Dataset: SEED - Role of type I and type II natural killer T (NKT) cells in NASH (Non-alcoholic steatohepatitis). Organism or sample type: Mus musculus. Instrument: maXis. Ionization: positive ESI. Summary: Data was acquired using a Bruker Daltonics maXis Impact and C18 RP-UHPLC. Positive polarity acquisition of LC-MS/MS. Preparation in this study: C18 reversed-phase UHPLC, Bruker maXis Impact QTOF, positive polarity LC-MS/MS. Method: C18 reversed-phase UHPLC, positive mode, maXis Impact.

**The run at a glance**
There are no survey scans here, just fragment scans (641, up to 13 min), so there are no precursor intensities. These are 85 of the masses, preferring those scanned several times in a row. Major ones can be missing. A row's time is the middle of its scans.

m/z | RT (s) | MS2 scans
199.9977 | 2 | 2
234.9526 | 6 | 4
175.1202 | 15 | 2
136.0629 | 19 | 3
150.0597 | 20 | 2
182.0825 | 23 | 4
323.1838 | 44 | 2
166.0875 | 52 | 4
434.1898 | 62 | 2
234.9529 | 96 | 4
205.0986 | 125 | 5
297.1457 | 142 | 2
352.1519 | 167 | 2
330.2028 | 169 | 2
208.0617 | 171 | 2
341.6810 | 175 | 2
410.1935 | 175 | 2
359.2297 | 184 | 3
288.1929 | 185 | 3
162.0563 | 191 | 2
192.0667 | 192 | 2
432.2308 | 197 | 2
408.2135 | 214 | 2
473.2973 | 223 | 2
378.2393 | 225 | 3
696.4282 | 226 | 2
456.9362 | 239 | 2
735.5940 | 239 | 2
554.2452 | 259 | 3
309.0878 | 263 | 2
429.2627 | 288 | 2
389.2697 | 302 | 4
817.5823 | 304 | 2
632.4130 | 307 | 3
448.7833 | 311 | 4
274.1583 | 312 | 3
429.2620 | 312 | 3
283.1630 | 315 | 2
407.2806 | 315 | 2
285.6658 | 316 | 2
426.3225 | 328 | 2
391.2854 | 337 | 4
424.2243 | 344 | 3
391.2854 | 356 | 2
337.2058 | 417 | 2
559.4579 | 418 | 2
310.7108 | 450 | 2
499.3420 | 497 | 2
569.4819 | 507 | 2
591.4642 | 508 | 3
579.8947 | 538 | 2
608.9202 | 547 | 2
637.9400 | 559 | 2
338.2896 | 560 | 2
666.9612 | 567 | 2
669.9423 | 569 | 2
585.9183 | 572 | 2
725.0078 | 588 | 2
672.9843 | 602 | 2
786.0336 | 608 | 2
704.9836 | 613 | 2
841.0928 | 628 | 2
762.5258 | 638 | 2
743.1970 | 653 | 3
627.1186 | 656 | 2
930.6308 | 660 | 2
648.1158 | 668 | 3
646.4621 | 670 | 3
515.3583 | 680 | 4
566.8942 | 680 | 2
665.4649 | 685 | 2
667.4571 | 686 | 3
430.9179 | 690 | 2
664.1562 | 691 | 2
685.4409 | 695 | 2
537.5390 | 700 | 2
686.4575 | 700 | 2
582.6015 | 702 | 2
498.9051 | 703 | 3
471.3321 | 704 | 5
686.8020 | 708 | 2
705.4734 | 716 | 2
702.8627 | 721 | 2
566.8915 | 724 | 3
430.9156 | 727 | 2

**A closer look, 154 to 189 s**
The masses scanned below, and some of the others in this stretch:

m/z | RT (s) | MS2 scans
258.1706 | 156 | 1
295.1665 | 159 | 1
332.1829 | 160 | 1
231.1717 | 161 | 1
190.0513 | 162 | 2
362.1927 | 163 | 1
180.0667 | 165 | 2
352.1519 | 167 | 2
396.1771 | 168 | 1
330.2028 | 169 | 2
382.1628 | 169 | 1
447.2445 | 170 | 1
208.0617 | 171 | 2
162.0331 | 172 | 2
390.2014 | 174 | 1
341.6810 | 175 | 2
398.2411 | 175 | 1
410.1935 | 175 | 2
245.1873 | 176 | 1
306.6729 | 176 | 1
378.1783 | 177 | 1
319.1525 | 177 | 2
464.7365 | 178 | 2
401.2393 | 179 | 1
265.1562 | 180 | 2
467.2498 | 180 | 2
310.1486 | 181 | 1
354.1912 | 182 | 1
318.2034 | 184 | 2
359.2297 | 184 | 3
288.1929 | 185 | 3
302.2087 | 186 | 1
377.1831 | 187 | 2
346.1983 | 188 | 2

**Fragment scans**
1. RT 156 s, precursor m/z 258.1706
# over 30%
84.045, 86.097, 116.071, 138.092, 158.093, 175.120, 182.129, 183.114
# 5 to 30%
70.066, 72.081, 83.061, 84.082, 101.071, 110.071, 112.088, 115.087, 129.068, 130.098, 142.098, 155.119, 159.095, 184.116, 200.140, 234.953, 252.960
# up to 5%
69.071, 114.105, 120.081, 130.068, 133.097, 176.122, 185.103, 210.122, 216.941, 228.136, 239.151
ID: Best ion formula, uncertain: C13H24NO4+. This spectrum alone may not be enough to confirm it.
Annotated peaks:
- m/z 69.071 C5H9+
- m/z 70.066 C4H8N+
- m/z 72.081 C4H10N+
- m/z 84.045 C4H6NO+
- m/z 84.082 C5H10N+
- m/z 86.097 C5H12N+
- m/z 116.071 C5H10NO2+
- m/z 138.092 C8H12NO+
Ranked candidates for C13H23NO4 [M+H]+:
- 4-oxo-4-(2,2,6,6-tetramethylpiperidin-4-yl)oxybutanoic acid, CC1(C)CC(OC(=O)CCC(=O)O)CC(C)(C)N1: 0.22
- not listed: 0.78

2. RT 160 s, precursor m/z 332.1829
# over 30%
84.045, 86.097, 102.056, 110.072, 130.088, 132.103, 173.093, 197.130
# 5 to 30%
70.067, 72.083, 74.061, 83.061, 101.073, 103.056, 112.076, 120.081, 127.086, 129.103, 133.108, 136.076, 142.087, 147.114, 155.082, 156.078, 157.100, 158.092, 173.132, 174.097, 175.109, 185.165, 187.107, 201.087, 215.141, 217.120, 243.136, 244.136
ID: Ion C14H26N3O6+, likely [M+H]+ of C14H25N3O6; structure open.
Annotated peaks:
- m/z 70.067 C4H8N+
- m/z 74.061 C3H8NO+
- m/z 83.061 C4H7N2+
- m/z 84.045 C4H6NO+
- m/z 86.097 C5H12N+
- m/z 101.073 C4H9N2O+
- m/z 102.056 C4H8NO2+
- m/z 110.072 C5H8N3+
- m/z 120.081 C8H10N+
- m/z 127.086 C6H11N2O+
- m/z 129.103 C6H13N2O+
- m/z 130.088 C6H12NO2+
- m/z 132.103 C6H14NO2+
- m/z 136.076 C8H10NO+
- m/z 142.087 C7H12NO2+
- m/z 147.114 C6H15N2O2+
- m/z 155.082 C7H11N2O2+
- m/z 156.078 C6H10N3O2+
- m/z 157.100 C7H13N2O2+
- m/z 158.092 C6H12N3O2+
- m/z 173.093 C7H13N2O3+
- m/z 175.109 C7H15N2O3+
- m/z 185.165 C10H21N2O+
- m/z 197.130 C10H17N2O2+
- m/z 215.141 C10H19N2O3+
- m/z 217.120 C9H17N2O4+
- m/z 243.136 C11H19N2O4+

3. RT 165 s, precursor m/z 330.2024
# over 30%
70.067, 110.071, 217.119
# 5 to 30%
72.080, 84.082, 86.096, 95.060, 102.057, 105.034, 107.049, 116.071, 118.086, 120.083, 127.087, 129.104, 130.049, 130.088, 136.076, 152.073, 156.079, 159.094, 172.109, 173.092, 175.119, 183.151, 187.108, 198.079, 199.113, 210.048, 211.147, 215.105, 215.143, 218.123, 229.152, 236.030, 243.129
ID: Best ion formula, uncertain: C15H28N3O5+.
Annotated peaks:
- m/z 70.067 C4H8N+
- m/z 72.080 C4H10N+
- m/z 84.082 C5H10N+
- m/z 86.096 C5H12N+
- m/z 95.060 C5H7N2+
- m/z 102.057 C4H8NO2+
- m/z 105.034 C7H5O+
- m/z 107.049 C7H7O+
- m/z 110.071 C5H8N3+
- m/z 116.071 C5H10NO2+
- m/z 127.087 C6H11N2O+
- m/z 129.104 C6H13N2O+
- m/z 130.088 C6H12NO2+
- m/z 136.076 C8H10NO+
- m/z 152.073 C8H10NO2+
- m/z 156.079 C6H10N3O2+
- m/z 159.094 C10H11N2+
- m/z 172.109 C7H14N3O2+
- m/z 183.151 C10H19N2O+
- m/z 187.108 C8H15N2O3+
- m/z 198.079 C9H12NO4+
- m/z 199.113 C14H15O+
- m/z 211.147 C11H19N2O2+
- m/z 215.105 C9H15N2O4+
- m/z 217.119 C9H17N2O4+
Ranked candidates for C15H27N3O5 [M+H]+:
- Ile-Pro-Thr, CCC(C)C(N)C(=O)N1CCCC1C(=O)NC(C(=O)O)C(C)O: 0.36
- Leu-Pro-Thr, CC(C)CC(N)C(=O)N1CCCC1C(=O)NC(C(=O)O)C(C)O: 0.05
- not listed: 0.59

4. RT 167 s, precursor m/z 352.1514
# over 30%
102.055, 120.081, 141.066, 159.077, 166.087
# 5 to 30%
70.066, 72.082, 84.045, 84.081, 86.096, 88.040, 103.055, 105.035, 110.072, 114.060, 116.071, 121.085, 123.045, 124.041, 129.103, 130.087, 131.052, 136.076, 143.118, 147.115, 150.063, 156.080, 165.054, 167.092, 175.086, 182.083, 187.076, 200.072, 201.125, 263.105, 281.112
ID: [M+H]+ of C16H21N3O6; a weak lead is Ala-Asp-Phe, CC(N)C(=O)NC(CC(=O)O)C(=O)NC(Cc1ccccc1)C(=O)O or something close to it.
Annotated peaks:
- m/z 70.066 C4H8N+
- m/z 72.082 C4H10N+
- m/z 84.045 C4H6NO+
- m/z 84.081 C5H10N+
- m/z 86.096 C5H12N+
- m/z 88.040 C3H6NO2+
- m/z 102.055 C4H8NO2+
- m/z 103.055 C8H7+
- m/z 105.035 C7H5O+
- m/z 110.072 C5H8N3+
- m/z 116.071 C5H10NO2+
- m/z 120.081 C8H10N+
- m/z 123.045 C7H7O2+
- m/z 124.041 C6H6NO2+
- m/z 129.103 C6H13N2O+
- m/z 130.087 C6H12NO2+
- m/z 136.076 C8H10NO+
- m/z 141.066 C6H9N2O2+
- m/z 143.118 C7H15N2O+
- m/z 159.077 C6H11N2O3+
- m/z 166.087 C9H12NO2+
- m/z 182.083 C9H12NO3+
- m/z 200.072 C12H10NO2+
- m/z 201.125 C9H17N2O3+
- m/z 263.105 C13H15N2O4+

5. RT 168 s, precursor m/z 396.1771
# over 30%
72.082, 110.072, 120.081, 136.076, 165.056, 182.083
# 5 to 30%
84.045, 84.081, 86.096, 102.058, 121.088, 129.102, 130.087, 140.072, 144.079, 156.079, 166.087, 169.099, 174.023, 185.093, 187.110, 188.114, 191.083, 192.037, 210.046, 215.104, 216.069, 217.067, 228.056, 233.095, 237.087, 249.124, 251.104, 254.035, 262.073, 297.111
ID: [M+H]+ of C18H25N3O7; a weak lead is Phe-Glu-Thr, CC(O)C(NC(=O)C(CCC(=O)O)NC(=O)C(N)Cc1ccccc1)C(=O)O or something close to it. A better scan would help confirm this.
Annotated peaks:
- m/z 72.082 C4H10N+
- m/z 84.045 C4H6NO+
- m/z 84.081 C5H10N+
- m/z 86.096 C5H12N+
- m/z 110.072 C5H8N3+
- m/z 120.081 C8H10N+
- m/z 121.088 C5H13O3+
- m/z 130.087 C6H12NO2+
- m/z 136.076 C8H10NO+
- m/z 140.072 C7H10NO2+
- m/z 144.079 C5H10N3O2+
- m/z 156.079 C6H10N3O2+
- m/z 165.056 C9H9O3+
- m/z 166.087 C9H12NO2+
- m/z 169.099 C8H13N2O2+
- m/z 182.083 C9H12NO3+
- m/z 185.093 C8H13N2O3+
- m/z 187.110 C8H15N2O3+
- m/z 191.083 C10H11N2O2+
- m/z 215.104 C9H15N2O4+
- m/z 216.069 C15H8N2+•
- m/z 217.067 C16H9O+
- m/z 233.095 C12H13N2O3+
- m/z 237.087 C11H13N2O4+
- m/z 249.124 C13H17N2O3+
- m/z 251.104 C12H15N2O4+
- m/z 262.073 C13H12NO5+
- m/z 297.111 C13H17N2O6+
Ranked candidates for C18H25N3O7 [M+H]+:
- Phe-Glu-Thr, CC(O)C(NC(=O)C(CCC(=O)O)NC(=O)C(N)Cc1ccccc1)C(=O)O: 0.33
- Glu-Phe-Thr, CC(O)C(NC(=O)C(Cc1ccccc1)NC(=O)C(N)CCC(=O)O)C(=O)O: 0.16
- not listed: 0.51

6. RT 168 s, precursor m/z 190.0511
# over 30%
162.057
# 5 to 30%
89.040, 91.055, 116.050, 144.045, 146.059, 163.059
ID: [M+H]+ of C10H7NO3, probably Kynurenic acid, O=C(O)c1cc(=O)c2ccccc2[nH]1. Class: Quinolines and derivatives.
Annotated peaks:
- m/z 89.040 C7H5+
- m/z 91.055 C7H7+
- m/z 116.050 C8H6N+
- m/z 144.045 C9H6NO+
- m/z 162.057 C9H8NO2+
Ranked candidates for C10H7NO3 [M+H]+:
- Kynurenic acid, O=C(O)c1cc(=O)c2ccccc2[nH]1: 0.79
- 8-hydroxy-2-quinolinecarboxylic acid, O=C(O)c1ccc2cccc(O)c2n1: 0.05
- not listed: 0.16

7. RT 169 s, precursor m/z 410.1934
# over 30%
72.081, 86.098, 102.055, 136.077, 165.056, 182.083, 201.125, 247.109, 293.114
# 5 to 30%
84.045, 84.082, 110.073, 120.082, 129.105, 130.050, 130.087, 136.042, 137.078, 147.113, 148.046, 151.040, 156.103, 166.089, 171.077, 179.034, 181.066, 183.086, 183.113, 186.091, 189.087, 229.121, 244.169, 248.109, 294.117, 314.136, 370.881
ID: [M+H]+ of C19H27N3O7; a weak lead is Glu-Val-Tyr, CC(C)C(NC(=O)C(N)CCC(=O)O)C(=O)NC(Cc1ccc(O)cc1)C(=O)O or something close to it.
Annotated peaks:
- m/z 72.081 C4H10N+
- m/z 84.045 C4H6NO+
- m/z 84.082 C5H10N+
- m/z 86.098 C5H12N+
- m/z 102.055 C4H8NO2+
- m/z 110.073 C5H8N3+
- m/z 120.082 C8H10N+
- m/z 130.050 C5H8NO3+
- m/z 130.087 C6H12NO2+
- m/z 136.077 C8H10NO+
- m/z 147.113 C6H15N2O2+
- m/z 151.040 C8H7O3+
- m/z 156.103 C8H14NO2+
- m/z 165.056 C9H9O3+
- m/z 171.077 C7H11N2O3+
- m/z 179.034 C9H7O4+
- m/z 181.066 C13H9O+
- m/z 182.083 C9H12NO3+
- m/z 183.113 C9H15N2O2+
- m/z 201.125 C9H17N2O3+
- m/z 229.121 C10H17N2O4+
- m/z 247.109 C13H15N2O3+
- m/z 293.114 C14H17N2O5+
- m/z 314.136 C13H20N3O6+
Ranked candidates for C19H27N3O7 [M+H]+:
- Glu-Val-Tyr, CC(C)C(NC(=O)C(N)CCC(=O)O)C(=O)NC(Cc1ccc(O)cc1)C(=O)O: 0.08
- Val-Glu-Tyr, CC(C)C(N)C(=O)NC(CCC(=O)O)C(=O)NC(Cc1ccc(O)cc1)C(=O)O: 0.05
- not listed: 0.87

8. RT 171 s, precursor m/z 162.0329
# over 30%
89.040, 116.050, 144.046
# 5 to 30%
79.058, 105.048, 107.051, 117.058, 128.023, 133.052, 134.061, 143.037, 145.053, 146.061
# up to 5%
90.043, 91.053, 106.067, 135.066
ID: Fragments with one fitting formula: 89.040 C7H5+. No formula scored well. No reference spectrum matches.

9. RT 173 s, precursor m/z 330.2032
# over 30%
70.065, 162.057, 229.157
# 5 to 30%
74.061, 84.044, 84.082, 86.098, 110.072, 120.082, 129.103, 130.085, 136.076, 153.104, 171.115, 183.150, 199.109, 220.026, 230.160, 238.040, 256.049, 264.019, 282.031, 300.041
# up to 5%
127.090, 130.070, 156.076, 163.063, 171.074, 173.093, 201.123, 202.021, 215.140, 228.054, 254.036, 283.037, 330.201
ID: Ion C15H28N3O5+, likely [M+H]+ of C15H27N3O5; structure open. Class: Carboxylic acids and derivatives. A better scan would help confirm this.
Annotated peaks:
- m/z 70.065 C4H8N+
- m/z 74.061 C3H8NO+
- m/z 84.082 C5H10N+
- m/z 86.098 C5H12N+
- m/z 110.072 C5H8N3+
- m/z 120.082 C8H10N+
- m/z 129.103 C6H13N2O+
- m/z 136.076 C8H10NO+
- m/z 153.104 C8H13N2O+
- m/z 162.057 C9H8NO2+
- m/z 171.115 C8H15N2O2+
- m/z 173.093 C7H13N2O3+
- m/z 183.150 C10H19N2O+
- m/z 199.109 C9H15N2O3+
- m/z 229.157 C11H21N2O3+
- m/z 330.201 C15H28N3O5+ (precursor)

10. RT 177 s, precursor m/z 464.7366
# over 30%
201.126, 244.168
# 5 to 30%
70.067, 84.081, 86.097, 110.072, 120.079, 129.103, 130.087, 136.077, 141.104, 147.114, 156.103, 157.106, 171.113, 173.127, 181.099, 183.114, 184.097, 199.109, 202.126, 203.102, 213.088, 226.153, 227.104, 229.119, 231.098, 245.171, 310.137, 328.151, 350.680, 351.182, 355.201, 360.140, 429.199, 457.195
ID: Fragments with one fitting formula: 86.097 C5H12N+, 84.081 C5H10N+, 70.067 C4H8N+. Often a marker: 86.097 (leucine or isoleucine immonium), 70.067 (proline immonium); isomers are possible. No formula scored well. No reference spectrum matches.

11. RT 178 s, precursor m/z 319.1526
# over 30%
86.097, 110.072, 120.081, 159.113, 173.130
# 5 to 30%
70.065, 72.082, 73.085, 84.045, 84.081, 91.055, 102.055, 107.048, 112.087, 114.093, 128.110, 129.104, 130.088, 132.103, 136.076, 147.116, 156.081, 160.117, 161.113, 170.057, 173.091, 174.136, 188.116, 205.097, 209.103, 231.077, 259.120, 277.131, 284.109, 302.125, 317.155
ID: Best ion formula, uncertain: C14H19N6O3+. A better scan would help confirm this.
Annotated peaks:
- m/z 70.065 C4H8N+
- m/z 72.082 C4H10N+
- m/z 84.045 C4H6NO+
- m/z 84.081 C5H10N+
- m/z 86.097 C5H12N+
- m/z 91.055 C7H7+
- m/z 102.055 C4H8NO2+
- m/z 110.072 C5H8N3+
- m/z 112.087 C5H10N3+
- m/z 114.093 C6H12NO+
- m/z 120.081 C8H10N+
- m/z 129.104 C6H13N2O+
- m/z 130.088 C6H12NO2+
- m/z 132.103 C6H14NO2+
- m/z 136.076 C8H10NO+
- m/z 156.081 C11H10N+
- m/z 170.057 C6H8N3O3+
- m/z 188.116 C6H14N5O2+
- m/z 209.103 C9H13N4O2+
- m/z 231.077 C12H11N2O3+
- m/z 259.120 C13H15N4O2+
- m/z 277.131 C13H17N4O3+
- m/z 302.125 C14H16N5O3+

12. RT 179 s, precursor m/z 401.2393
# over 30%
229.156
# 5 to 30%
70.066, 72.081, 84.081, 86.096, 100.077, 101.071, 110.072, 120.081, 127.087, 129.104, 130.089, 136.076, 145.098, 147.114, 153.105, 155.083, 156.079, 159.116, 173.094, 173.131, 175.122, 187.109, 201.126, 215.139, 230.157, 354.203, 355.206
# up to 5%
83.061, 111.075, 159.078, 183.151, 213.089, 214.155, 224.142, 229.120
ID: Fragments with one fitting formula: 145.098 C6H13N2O2+, 101.071 C4H9N2O+, 86.096 C5H12N+, 84.081 C5H10N+, 72.081 C4H10N+, 70.066 C4H8N+. Often a marker: 86.096 (leucine or isoleucine immonium), 70.066 (proline immonium); isomers are possible. No formula scored well. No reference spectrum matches.

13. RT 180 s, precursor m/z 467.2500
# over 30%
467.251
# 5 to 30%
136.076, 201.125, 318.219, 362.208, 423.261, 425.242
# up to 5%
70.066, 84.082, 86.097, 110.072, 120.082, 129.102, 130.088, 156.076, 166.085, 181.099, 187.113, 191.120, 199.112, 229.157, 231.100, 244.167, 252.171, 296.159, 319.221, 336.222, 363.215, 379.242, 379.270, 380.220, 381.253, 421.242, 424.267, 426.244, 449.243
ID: Best ion formula, uncertain: C22H35N4O7+.
Annotated peaks:
- m/z 70.066 C4H8N+
- m/z 84.082 C5H10N+
- m/z 86.097 C5H12N+
- m/z 110.072 C5H8N3+
- m/z 120.082 C8H10N+
- m/z 130.088 C6H12NO2+
- m/z 136.076 C8H10NO+
- m/z 181.099 C9H13N2O2+
- m/z 187.113 C13H15O+
- m/z 191.120 C11H15N2O+
- m/z 199.112 C14H15O+
- m/z 201.125 C9H17N2O3+
- m/z 229.157 C11H21N2O3+
- m/z 231.100 C9H15N2O5+
- m/z 244.167 C11H22N3O3+
- m/z 318.219 C18H28N3O2+
- m/z 362.208 C19H28N3O4+
- m/z 363.215 C16H31N2O7+
- m/z 379.270 C20H35N4O3+
- m/z 380.220 C19H30N3O5+
- m/z 381.253 C19H33N4O4+
- m/z 423.261 C21H35N4O5+
- m/z 425.242 C20H33N4O6+
- m/z 449.243 C22H33N4O6+
- m/z 467.251 C22H35N4O7+ (precursor)
Ranked candidates for C22H34N4O7 [M+H]+:
- CC(=O)NC(CCCCN=c1ccn(CCCCC(NC(C)=O)C(=O)O)c(C)c1O)C(=O)O: 0.23
- not listed: 0.77

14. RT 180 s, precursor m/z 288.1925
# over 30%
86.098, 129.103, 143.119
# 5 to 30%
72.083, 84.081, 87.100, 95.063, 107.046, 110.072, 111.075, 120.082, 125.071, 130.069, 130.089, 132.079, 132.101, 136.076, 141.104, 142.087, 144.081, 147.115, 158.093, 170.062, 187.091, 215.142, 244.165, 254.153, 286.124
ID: Ion C13H26N3O4+, likely [M+H]+ of C13H25N3O4; structure open. Class: Carboxylic acids and derivatives.
Annotated peaks:
- m/z 84.081 C5H10N+
- m/z 86.098 C5H12N+
- m/z 107.046 C2H7N2O3+
- m/z 110.072 C5H8N3+
- m/z 120.082 C8H10N+
- m/z 125.071 C6H9N2O+
- m/z 129.103 C6H13N2O+
- m/z 132.079 C4H10N3O2+
- m/z 136.076 C8H10NO+
- m/z 141.104 C7H13N2O+
- m/z 142.087 C7H12NO2+
- m/z 143.119 C7H15N2O+
- m/z 144.081 C10H10N+
- m/z 147.115 C6H15N2O2+
- m/z 158.093 C6H12N3O2+
- m/z 254.153 C12H20N3O3+
Ranked candidates for C13H25N3O4 [M+H]+:
- Gly-Ile-Val, CCC(C)C(NC(=O)CN)C(=O)NC(C(=O)O)C(C)C: 0.16
- Gly-Val-Ile, CCC(C)C(NC(=O)C(NC(=O)CN)C(C)C)C(=O)O: 0.12
- Val-Gly-Ile, CCC(C)C(NC(=O)CNC(=O)C(N)C(C)C)C(=O)O: 0.10
- Gly-Leu-Val, CC(C)CC(NC(=O)CN)C(=O)NC(C(=O)O)C(C)C: 0.04
- not listed: 0.58

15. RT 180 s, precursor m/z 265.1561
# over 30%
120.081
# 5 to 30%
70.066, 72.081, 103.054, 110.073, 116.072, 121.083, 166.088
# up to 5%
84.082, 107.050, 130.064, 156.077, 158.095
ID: Ion C14H21N2O3+, likely [M+H]+ of C14H20N2O3; structure open. Class: Carboxylic acids and derivatives.
Annotated peaks:
- m/z 70.066 C4H8N+
- m/z 72.081 C4H10N+
- m/z 103.054 C8H7+
- m/z 116.072 C5H10NO2+
- m/z 120.081 C8H10N+
- m/z 166.088 C9H12NO2+
Ranked candidates for C14H20N2O3 [M+H]+:
- Valylphenylalanine, CC(C)C(N)C(=O)NC(Cc1ccccc1)C(=O)O: 0.10
- not listed: 0.90

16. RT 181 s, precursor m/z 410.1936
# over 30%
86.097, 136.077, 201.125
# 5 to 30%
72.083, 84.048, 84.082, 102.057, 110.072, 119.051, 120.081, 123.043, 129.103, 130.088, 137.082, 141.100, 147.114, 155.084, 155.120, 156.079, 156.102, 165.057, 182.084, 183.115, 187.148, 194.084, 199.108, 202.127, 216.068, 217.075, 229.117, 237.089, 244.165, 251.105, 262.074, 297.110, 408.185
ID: [M+H]+ of C19H27N3O7; a weak lead is Asp-Ile-Tyr, CCC(C)C(NC(=O)C(N)CC(=O)O)C(=O)NC(Cc1ccc(O)cc1)C(=O)O or something close to it. Class: Polypeptides.
Annotated peaks:
- m/z 72.083 C4H10N+
- m/z 84.082 C5H10N+
- m/z 86.097 C5H12N+
- m/z 110.072 C5H8N3+
- m/z 119.051 C8H7O+
- m/z 120.081 C8H10N+
- m/z 129.103 C6H13N2O+
- m/z 130.088 C6H12NO2+
- m/z 136.077 C8H10NO+
- m/z 147.114 C6H15N2O2+
- m/z 155.084 C7H11N2O2+
- m/z 155.120 C8H15N2O+
- m/z 156.102 C8H14NO2+
- m/z 165.057 C9H9O3+
- m/z 182.084 C12H10N2+•
- m/z 183.115 C9H15N2O2+
- m/z 199.108 C9H15N2O3+
- m/z 201.125 C9H17N2O3+
- m/z 216.068 C12H10NO3+
- m/z 237.089 C11H13N2O4+
- m/z 251.105 C12H15N2O4+
- m/z 262.074 C13H12NO5+
- m/z 297.110 C13H17N2O6+
Ranked candidates for C19H27N3O7 [M+H]+:
- Asp-Ile-Tyr, CCC(C)C(NC(=O)C(N)CC(=O)O)C(=O)NC(Cc1ccc(O)cc1)C(=O)O: 0.32
- Asp-Leu-Tyr, CC(C)CC(NC(=O)C(N)CC(=O)O)C(=O)NC(Cc1ccc(O)cc1)C(=O)O: 0.08
- not listed: 0.60

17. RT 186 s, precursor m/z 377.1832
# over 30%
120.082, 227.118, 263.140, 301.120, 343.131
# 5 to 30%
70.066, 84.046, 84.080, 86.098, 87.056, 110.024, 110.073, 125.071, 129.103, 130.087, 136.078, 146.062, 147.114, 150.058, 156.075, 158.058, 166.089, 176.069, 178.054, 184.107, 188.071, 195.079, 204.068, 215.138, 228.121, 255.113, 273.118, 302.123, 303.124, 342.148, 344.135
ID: [M+H]+ of C18H24N4O5; a weak lead is Asn-Pro-Phe, NC(=O)CC(N)C(=O)N1CCCC1C(=O)NC(Cc1ccccc1)C(=O)O or something close to it.
Annotated peaks:
- m/z 70.066 C4H8N+
- m/z 84.046 C4H6NO+
- m/z 86.098 C5H12N+
- m/z 87.056 C3H7N2O+
- m/z 110.024 C5H4NO2+
- m/z 110.073 C5H8N3+
- m/z 120.082 C8H10N+
- m/z 125.071 C6H9N2O+
- m/z 129.103 C6H13N2O+
- m/z 130.087 C6H12NO2+
- m/z 136.078 C8H10NO+
- m/z 146.062 C9H8NO+
- m/z 147.114 C6H15N2O2+
- m/z 158.058 C5H8N3O3+
- m/z 166.089 C9H12NO2+
- m/z 195.079 C9H11N2O3+
- m/z 204.068 C11H10NO3+
- m/z 227.118 C14H15N2O+
- m/z 255.113 C15H15N2O2+
- m/z 263.140 C14H19N2O3+
- m/z 301.120 C16H17N2O4+
- m/z 342.148 C18H20N3O4+

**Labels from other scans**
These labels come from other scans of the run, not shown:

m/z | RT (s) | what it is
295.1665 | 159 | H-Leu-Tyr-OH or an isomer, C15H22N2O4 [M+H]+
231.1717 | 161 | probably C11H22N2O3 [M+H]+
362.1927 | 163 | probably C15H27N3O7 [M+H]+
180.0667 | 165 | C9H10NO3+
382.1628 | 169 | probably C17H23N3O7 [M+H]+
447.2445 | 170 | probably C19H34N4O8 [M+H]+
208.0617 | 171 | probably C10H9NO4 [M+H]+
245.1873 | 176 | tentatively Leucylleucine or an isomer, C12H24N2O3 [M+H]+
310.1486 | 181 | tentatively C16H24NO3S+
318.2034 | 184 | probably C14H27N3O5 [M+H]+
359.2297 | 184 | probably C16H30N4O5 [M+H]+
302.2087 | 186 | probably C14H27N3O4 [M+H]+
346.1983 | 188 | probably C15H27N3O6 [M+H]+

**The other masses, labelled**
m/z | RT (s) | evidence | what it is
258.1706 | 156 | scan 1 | tentatively C13H24NO4+
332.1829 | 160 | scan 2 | probably C14H25N3O6 [M+H]+
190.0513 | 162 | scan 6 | likely Kynurenic acid, C10H7NO3 [M+H]+
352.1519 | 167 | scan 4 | tentatively Ala-Asp-Phe or an isomer, C16H21N3O6 [M+H]+
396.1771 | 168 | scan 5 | tentatively Phe-Glu-Thr or an isomer, C18H25N3O7 [M+H]+
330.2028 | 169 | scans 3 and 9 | probably C15H27N3O5 [M+H]+
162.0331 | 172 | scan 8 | unlabelled
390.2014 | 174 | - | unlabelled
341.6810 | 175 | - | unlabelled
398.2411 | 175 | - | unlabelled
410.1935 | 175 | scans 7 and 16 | tentatively Glu-Val-Tyr or an isomer, C19H27N3O7 [M+H]+
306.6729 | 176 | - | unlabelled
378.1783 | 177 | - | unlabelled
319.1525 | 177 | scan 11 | tentatively C14H19N6O3+
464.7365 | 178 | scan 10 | unlabelled
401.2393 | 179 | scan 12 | unlabelled
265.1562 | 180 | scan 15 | probably C14H20N2O3 [M+H]+
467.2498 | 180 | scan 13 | tentatively C22H35N4O7+
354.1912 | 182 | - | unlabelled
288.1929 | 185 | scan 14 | probably C13H25N3O4 [M+H]+
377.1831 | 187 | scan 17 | tentatively Asn-Pro-Phe or an isomer, C18H24N4O5 [M+H]+